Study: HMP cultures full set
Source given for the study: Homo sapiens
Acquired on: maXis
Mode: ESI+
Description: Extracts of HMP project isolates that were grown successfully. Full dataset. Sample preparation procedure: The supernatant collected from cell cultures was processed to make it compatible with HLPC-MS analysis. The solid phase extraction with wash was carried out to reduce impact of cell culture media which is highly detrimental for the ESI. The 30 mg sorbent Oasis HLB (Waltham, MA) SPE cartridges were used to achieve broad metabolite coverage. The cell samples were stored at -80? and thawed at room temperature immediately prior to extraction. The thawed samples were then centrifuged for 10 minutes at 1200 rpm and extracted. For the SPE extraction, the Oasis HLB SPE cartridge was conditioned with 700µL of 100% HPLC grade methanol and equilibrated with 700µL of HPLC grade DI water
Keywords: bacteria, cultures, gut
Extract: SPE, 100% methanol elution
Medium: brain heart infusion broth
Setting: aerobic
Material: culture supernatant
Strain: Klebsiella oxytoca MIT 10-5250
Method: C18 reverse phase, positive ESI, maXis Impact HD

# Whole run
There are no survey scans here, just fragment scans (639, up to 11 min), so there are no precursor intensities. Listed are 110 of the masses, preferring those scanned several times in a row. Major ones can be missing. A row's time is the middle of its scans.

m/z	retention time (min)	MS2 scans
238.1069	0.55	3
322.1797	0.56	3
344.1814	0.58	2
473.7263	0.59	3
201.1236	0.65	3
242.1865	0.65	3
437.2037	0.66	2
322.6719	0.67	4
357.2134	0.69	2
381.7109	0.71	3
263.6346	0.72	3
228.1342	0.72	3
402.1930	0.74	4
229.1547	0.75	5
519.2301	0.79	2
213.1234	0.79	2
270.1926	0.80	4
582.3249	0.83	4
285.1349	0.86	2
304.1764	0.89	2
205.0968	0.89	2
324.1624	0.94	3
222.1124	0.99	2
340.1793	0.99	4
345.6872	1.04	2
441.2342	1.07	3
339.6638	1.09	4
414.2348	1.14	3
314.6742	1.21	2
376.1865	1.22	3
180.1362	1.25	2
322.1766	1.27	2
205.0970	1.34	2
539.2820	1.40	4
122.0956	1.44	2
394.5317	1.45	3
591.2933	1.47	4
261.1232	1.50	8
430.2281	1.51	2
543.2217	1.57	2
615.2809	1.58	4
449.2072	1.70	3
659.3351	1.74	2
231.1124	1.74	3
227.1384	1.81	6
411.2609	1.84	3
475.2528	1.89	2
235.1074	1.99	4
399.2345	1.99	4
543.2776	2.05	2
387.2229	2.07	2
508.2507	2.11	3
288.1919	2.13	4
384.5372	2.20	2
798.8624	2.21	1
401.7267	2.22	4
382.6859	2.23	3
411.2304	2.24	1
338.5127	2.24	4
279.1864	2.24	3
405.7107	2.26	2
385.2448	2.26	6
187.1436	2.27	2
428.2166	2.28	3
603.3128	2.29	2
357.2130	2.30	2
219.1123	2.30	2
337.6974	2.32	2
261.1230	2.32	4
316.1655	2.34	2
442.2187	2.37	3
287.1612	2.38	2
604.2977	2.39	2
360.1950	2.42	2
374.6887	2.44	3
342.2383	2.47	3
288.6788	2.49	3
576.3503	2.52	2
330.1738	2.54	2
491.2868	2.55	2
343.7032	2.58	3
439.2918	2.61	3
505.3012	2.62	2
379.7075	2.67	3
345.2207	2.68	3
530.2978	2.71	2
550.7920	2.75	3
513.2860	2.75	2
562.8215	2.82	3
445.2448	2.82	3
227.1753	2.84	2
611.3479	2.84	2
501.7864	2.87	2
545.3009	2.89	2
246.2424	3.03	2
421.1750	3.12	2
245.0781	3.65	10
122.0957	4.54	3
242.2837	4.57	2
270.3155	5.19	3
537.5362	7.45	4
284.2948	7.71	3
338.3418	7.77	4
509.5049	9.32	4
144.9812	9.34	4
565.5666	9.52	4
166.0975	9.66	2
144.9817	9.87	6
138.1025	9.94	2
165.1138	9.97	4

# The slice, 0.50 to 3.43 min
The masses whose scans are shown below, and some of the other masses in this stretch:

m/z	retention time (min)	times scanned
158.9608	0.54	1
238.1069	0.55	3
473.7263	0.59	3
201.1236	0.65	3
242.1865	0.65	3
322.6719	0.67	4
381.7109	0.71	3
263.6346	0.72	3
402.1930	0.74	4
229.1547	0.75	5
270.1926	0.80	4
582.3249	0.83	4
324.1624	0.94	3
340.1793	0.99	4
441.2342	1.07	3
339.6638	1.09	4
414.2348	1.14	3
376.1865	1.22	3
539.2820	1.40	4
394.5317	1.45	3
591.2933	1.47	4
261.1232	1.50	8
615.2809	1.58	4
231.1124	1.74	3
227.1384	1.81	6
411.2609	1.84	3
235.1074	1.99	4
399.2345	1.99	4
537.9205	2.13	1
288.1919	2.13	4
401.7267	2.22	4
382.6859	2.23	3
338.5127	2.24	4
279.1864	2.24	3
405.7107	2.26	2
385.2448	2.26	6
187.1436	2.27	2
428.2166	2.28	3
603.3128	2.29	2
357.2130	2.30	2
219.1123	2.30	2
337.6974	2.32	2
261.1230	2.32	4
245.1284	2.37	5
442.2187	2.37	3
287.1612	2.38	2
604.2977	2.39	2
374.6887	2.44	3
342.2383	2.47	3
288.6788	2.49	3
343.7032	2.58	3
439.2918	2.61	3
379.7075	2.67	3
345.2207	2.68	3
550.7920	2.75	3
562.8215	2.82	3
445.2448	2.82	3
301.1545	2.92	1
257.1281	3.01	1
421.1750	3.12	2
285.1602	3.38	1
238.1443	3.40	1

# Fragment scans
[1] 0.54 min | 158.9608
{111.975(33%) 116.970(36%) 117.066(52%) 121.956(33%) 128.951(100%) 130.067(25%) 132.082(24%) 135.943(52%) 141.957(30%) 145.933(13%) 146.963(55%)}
Likely inorganic or metal-containing ion. This scan alone may not settle the call. Estimated probability 0.71.

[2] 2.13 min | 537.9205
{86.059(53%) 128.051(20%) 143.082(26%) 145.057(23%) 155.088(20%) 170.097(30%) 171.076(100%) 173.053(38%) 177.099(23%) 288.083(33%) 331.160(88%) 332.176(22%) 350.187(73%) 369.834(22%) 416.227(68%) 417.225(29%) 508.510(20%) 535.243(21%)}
Fragments with one fitting formula: 170.097 C12H12N+, 86.059 C4H8NO+.

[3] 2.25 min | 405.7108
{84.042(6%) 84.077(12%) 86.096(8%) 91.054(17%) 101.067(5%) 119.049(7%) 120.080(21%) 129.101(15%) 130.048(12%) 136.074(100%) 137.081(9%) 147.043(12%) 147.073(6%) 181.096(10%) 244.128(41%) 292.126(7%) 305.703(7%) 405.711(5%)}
Fragments with one fitting formula: 91.054 C7H7+, 86.096 C5H12N+.

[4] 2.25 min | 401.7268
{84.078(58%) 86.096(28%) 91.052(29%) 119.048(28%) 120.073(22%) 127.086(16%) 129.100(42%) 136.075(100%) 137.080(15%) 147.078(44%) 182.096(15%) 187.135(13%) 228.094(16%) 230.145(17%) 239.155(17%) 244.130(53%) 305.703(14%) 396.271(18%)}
Fragments with one fitting formula: 86.096 C5H12N+.

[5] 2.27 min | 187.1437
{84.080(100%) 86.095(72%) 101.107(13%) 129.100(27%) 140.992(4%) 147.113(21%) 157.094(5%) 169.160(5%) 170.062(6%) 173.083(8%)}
The ion is C9H19N2O2+. This scan alone may not settle the call. Estimated probability 0.97.
Peak formulas, by exact mass: 84.080 C5H10N+ | 101.107 C5H13N2+ | 147.113 C6H15N2O2+

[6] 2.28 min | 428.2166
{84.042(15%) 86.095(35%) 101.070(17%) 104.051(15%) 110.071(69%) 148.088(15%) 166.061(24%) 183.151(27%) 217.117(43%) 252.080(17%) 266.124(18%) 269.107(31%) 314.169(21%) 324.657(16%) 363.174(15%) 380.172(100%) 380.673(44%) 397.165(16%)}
Fragments with one fitting formula: 101.070 C4H9N2O+, 86.095 C5H12N+.

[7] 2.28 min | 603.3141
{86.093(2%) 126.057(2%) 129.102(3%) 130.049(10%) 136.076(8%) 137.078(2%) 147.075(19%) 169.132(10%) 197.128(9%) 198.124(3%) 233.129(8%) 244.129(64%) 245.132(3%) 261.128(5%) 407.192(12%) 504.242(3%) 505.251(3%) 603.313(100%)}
Likely CC(C)C(N)C(=O)N1CCCC1C(=O)NC(Cc1ccc(O)cc1)C(=O)N1CCCC1C(=O)NC(CCC(N)=O)C(=O)O or a close isomer (C29H42N6O8, [M+H]+). Estimated probability 0.75.
Peak formulas, by exact mass: 129.102 C6H13N2O+ | 130.049 C5H8NO3+ | 136.076 C8H10NO+ | 147.075 C5H11N2O3+ | 169.132 C9H17N2O+ | 197.128 C10H17N2O2+ | 198.124 C9H16N3O2+ | 233.129 C13H17N2O2+ | 244.129 C10H18N3O4+ | 407.192 C19H27N4O6+ | 504.242 C24H34N5O7+ | 603.313 precursor

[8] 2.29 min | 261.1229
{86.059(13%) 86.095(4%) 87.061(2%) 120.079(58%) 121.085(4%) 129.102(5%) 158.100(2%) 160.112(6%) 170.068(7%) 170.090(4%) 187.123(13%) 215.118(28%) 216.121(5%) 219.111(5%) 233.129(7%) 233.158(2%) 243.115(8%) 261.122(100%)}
Likely cyclo(-L-Phe-D-6-Hyp), O=C1C(Cc2ccccc2)N=C(O)C2(O)CCCN12 or a close isomer (C14H16N2O3, [M+H]+). Estimated probability 0.72. Likely class: Carboxylic acids and derivatives.
Peak formulas, by exact mass: 86.059 C4H8NO+ | 86.095 C5H12N+ | 120.079 C8H10N+ | 129.102 C6H13N2O+ | 160.112 C11H14N+ | 170.068 C7H10N2O3+• | 187.123 C12H15N2+ | 215.118 C13H15N2O+ | 219.111 C12H15N2O2+ | 233.129 C13H17N2O2+ | 261.122 precursor

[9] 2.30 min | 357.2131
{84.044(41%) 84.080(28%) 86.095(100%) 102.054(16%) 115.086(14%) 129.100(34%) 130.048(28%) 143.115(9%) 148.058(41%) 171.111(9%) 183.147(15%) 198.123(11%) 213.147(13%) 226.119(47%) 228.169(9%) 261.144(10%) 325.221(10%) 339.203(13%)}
C16H29N4O5+; most likely C16H28N4O5 as [M+H]+. No structure assigned. Estimated probability 0.84.
Peak formulas, by exact mass: 84.044 C4H6NO+ | 84.080 C5H10N+ | 86.095 C5H12N+ | 102.054 C4H8NO2+ | 115.086 C5H11N2O+ | 171.111 C8H15N2O2+ | 198.123 C9H16N3O2+ | 228.169 C11H22N3O2+ | 261.144 C11H21N2O5+ | 339.203 C16H27N4O4+

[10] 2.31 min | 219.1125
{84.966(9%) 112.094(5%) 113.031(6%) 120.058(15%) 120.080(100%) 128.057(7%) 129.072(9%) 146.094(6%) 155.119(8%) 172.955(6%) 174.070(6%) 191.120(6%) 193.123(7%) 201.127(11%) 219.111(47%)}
C12H15N2O2+; most likely C12H14N2O2 as [M+H]+. No structure assigned. Estimated probability 0.76.
Peak formulas, by exact mass: 120.080 C8H10N+ | 219.111 precursor

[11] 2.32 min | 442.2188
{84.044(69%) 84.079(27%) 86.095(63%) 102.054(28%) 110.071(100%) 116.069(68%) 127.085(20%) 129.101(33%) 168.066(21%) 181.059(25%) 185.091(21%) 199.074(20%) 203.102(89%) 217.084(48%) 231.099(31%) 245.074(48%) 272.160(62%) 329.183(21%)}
Fragments with one fitting formula: 116.069 C5H10NO2+, 102.054 C4H8NO2+, 86.095 C5H12N+, 84.044 C4H6NO+. Ranked ion formulas (unconfirmed): C20H32N3O8+, score 0.13.

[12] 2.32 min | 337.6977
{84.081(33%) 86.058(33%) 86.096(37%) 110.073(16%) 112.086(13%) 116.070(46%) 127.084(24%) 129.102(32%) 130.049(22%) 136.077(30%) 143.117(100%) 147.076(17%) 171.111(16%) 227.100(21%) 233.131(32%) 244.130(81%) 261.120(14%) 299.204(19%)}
Fragments with one fitting formula: 116.070 C5H10NO2+, 86.096 C5H12N+, 84.081 C5H10N+.

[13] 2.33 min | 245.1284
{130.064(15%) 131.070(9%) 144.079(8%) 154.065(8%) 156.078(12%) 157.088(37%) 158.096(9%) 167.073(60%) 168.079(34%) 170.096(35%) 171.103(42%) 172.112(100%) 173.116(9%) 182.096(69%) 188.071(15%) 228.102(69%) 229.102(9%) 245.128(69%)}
Tentatively CC1(C)NC(C(=O)O)Cc2c1[nH]c1ccccc21 or a related isomer (C14H16N2O2, [M+H]+). Estimated probability 0.50.
Candidates for C14H16N2O2 [M+H]+, with the chance of each: CC1(C)NC(C(=O)O)Cc2c1[nH]c1ccccc21 0.36 | CCC1NC(C(=O)O)Cc2c1[nH]c1ccccc21 0.18 | none of these 0.46
Peak formulas, by exact mass: 130.064 C9H8N+ | 154.065 C11H8N+ | 157.088 C11H11N+• | 158.096 C11H12N+ | 167.073 C12H9N+• | 170.096 C12H12N+ | 171.103 C12H13N+• | 172.112 C12H14N+ | 182.096 C13H12N+ | 188.071 C11H10NO2+ | 228.102 C14H14NO2+ | 245.128 precursor

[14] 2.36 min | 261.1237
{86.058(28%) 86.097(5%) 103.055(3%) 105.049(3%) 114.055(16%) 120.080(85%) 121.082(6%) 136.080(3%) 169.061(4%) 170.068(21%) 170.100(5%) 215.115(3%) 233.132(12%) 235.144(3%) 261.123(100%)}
C14H17N2O3+; most likely C14H16N2O3 as [M+H]+. No structure assigned. This scan alone may not settle the call. Estimated probability 0.86.
Candidates for C14H16N2O3 [M+H]+, with the chance of each: cyclo(Phe-4-Hyp), O=C1C(Cc2ccccc2)N=C(O)C2CC(O)CN12 0.12 | none of these 0.88
Peak formulas, by exact mass: 86.097 C5H12N+ | 114.055 C5H8NO2+ | 120.080 C8H10N+ | 169.061 C7H9N2O3+ | 170.068 C7H10N2O3+• | 261.123 precursor

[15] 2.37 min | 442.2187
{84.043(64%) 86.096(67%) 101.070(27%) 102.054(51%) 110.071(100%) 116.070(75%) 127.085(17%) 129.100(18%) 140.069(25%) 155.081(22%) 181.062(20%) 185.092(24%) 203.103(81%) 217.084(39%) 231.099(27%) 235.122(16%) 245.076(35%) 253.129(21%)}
Fragments with one fitting formula: 116.070 C5H10NO2+, 102.054 C4H8NO2+, 101.070 C4H9N2O+, 86.096 C5H12N+.

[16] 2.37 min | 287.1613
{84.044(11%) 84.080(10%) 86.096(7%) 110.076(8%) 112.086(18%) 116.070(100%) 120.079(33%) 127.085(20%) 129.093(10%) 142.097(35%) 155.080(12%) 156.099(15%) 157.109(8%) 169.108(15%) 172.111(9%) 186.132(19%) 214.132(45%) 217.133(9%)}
Fragments with one fitting formula: 116.070 C5H10NO2+, 86.096 C5H12N+, 84.080 C5H10N+.

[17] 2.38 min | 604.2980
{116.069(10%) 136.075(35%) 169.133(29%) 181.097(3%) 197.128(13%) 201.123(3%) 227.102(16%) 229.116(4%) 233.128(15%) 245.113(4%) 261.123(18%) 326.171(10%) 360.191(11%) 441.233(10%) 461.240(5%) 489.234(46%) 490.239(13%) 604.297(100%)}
Likely beta-casochemotide-1, CC(C)C(NC(=O)C1CCCN1C(=O)C(N)Cc1ccc(O)cc1)C(=O)NC(CCC(=O)O)C(=O)N1CCCC1C(=O)O or a close isomer (C29H41N5O9, [M+H]+). Estimated probability 0.78. Likely class: Polypeptides.
Peak formulas, by exact mass: 116.069 C5H10NO2+ | 136.075 C8H10NO+ | 169.133 C9H17N2O+ | 181.097 C9H13N2O2+ | 197.128 C10H17N2O2+ | 201.123 C9H17N2O3+ | 227.102 C10H15N2O4+ | 233.128 C13H17N2O2+ | 245.113 C10H17N2O5+ | 261.123 C14H17N2O3+ | 360.191 C19H26N3O4+ | 441.233 C20H33N4O7+ | 489.234 C24H33N4O7+ | 604.297 precursor

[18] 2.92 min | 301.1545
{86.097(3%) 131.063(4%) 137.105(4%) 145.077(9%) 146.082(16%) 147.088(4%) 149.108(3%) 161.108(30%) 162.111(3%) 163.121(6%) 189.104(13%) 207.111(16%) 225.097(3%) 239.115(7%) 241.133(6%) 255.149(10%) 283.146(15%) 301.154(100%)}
Ion formula probably C17H21N2O3+. The call may need more than this one scan.

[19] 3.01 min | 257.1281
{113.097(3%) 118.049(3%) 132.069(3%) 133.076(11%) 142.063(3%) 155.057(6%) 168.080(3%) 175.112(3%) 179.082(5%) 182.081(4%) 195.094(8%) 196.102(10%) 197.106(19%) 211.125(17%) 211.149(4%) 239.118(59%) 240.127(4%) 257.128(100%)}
The ion is C15H17N2O2+. This scan alone may not settle the call. Estimated probability 0.95.
Peak formulas, by exact mass: 133.076 C8H9N2+ | 168.080 C12H10N+ | 175.112 C12H15O+ | 179.082 C9H11N2O2+ | 197.106 C13H13N2+ | 239.118 C15H15N2O+ | 257.128 precursor

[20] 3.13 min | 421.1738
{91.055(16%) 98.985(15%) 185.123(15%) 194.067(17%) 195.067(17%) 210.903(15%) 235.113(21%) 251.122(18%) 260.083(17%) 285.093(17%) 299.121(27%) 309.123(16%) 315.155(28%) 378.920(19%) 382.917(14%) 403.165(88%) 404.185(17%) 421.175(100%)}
The ion is C24H25N2O5+. This scan alone may not settle the call.

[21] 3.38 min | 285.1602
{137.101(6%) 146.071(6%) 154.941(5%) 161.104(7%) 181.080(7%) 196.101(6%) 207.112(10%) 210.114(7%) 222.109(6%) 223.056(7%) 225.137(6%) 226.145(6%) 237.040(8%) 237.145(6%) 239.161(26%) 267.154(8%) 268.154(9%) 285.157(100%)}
Ion formula probably C17H21N2O2+.

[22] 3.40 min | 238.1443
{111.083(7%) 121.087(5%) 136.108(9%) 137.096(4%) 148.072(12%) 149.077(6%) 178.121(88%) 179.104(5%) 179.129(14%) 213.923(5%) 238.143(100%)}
C13H20NO3+; most likely C13H19NO3 as [M+H]+. No structure assigned. Estimated probability 0.82.
Peak formulas, by exact mass: 121.087 C5H13O3+ | 137.096 C9H13O+ | 178.121 C11H16NO+ | 179.129 C11H17NO+• | 238.143 precursor

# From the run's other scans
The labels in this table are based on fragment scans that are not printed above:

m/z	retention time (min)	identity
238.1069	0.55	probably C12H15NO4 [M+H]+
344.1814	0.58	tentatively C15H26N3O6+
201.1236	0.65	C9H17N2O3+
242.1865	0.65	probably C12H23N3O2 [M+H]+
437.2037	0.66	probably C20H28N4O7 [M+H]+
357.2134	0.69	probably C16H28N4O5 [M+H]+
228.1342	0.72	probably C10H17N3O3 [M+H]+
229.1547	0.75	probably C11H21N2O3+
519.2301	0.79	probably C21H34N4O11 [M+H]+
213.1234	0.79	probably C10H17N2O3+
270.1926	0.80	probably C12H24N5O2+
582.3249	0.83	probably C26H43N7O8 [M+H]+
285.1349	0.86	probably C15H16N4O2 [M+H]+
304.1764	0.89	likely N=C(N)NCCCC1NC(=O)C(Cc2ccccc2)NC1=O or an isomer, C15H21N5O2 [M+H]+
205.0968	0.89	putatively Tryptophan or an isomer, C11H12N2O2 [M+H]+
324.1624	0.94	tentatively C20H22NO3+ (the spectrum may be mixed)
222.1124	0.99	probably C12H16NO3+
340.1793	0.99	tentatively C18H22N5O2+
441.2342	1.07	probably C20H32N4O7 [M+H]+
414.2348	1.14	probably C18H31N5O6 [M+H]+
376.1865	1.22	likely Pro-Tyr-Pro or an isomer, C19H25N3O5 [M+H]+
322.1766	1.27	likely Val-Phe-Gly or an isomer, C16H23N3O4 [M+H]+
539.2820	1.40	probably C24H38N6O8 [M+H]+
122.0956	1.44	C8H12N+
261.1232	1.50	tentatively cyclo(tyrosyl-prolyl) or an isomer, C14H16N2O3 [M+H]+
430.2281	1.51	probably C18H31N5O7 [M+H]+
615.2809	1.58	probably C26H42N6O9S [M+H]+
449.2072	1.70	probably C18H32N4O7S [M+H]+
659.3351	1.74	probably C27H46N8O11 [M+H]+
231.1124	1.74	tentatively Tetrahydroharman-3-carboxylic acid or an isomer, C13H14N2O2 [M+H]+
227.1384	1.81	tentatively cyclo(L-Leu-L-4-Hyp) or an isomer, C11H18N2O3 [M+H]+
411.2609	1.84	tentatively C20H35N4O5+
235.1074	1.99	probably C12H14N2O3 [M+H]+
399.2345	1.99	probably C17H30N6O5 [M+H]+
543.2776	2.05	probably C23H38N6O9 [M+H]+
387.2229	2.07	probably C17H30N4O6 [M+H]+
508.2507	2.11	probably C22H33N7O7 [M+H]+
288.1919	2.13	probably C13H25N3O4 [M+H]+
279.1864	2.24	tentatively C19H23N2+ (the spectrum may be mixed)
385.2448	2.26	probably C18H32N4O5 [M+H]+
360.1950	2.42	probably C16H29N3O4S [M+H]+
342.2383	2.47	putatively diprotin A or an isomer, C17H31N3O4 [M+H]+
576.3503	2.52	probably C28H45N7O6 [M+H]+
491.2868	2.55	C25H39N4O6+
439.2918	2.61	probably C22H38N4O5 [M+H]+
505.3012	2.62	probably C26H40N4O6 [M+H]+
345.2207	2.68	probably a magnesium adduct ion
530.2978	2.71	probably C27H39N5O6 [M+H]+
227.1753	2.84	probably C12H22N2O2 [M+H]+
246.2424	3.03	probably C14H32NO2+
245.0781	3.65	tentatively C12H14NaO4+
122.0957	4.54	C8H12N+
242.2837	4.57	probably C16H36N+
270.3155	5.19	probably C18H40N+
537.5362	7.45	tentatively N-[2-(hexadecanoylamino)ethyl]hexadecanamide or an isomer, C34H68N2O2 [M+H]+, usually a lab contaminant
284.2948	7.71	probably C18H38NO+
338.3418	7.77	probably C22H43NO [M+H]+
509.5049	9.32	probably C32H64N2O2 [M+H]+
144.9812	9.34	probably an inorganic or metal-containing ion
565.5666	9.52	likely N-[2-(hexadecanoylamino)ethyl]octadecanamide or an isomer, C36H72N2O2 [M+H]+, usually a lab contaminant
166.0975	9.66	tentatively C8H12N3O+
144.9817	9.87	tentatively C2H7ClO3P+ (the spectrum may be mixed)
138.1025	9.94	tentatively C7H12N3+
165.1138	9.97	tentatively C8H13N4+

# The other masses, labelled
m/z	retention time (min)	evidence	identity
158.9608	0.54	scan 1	probably an inorganic or metal-containing ion
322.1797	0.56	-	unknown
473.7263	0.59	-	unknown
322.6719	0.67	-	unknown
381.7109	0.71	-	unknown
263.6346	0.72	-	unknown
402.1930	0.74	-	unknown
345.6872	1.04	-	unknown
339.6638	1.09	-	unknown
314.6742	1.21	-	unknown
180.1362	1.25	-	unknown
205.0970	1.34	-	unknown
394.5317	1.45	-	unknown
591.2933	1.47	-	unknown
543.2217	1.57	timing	probably [2M+Na]+ of the molecule that gives 261.1232 (tentatively cyclo(tyrosyl-prolyl) or an isomer)
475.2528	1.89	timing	probably [2M+Na]+ of the molecule that gives 227.1384 (tentatively cyclo(L-Leu-L-4-Hyp) or an isomer)
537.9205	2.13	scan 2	unknown
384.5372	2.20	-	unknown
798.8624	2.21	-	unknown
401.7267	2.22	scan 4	unknown
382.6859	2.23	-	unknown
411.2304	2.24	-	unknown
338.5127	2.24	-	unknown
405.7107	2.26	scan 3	unknown
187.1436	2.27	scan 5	probably C9H19N2O2+
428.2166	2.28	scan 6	unknown
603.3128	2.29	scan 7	likely CC(C)C(N)C(=O)N1CCCC1C(=O)NC(Cc1ccc(O)cc1)C(=O)N1CCCC1C(=O)NC(CCC(N)=O)C(=O)O or an isomer, C29H42N6O8 [M+H]+
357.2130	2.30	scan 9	probably C16H28N4O5 [M+H]+
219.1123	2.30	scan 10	probably C12H14N2O2 [M+H]+
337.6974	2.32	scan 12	unknown
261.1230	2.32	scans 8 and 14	likely cyclo(-L-Phe-D-6-Hyp) or an isomer, C14H16N2O3 [M+H]+
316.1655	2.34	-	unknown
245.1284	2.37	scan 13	tentatively CC1(C)NC(C(=O)O)Cc2c1[nH]c1ccccc21 or an isomer, C14H16N2O2 [M+H]+
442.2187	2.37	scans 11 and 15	unknown
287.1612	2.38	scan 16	unknown
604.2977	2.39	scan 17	likely beta-casochemotide-1 or an isomer, C29H41N5O9 [M+H]+
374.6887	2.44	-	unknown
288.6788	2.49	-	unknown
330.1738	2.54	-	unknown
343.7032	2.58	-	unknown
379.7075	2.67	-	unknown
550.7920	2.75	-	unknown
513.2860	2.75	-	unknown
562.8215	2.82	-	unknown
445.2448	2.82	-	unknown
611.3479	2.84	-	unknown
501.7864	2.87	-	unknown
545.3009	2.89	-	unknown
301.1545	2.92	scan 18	tentatively C17H21N2O3+
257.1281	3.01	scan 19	probably C15H17N2O2+
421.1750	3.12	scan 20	probably C24H25N2O5+
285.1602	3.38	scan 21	tentatively C17H21N2O2+
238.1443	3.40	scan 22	probably C13H19NO3 [M+H]+

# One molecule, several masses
- At 1.50 min, 2 masses probably come from one molecule, tentatively cyclo(tyrosyl-prolyl) or an isomer (C14H16N2O3): 261.1232 [M+H]+ and 543.2217 [2M+Na]+.
- At 1.81 min, 2 masses probably come from one molecule, tentatively cyclo(L-Leu-L-4-Hyp) or an isomer (C11H18N2O3): 227.1384 [M+H]+ and 475.2528 [2M+Na]+.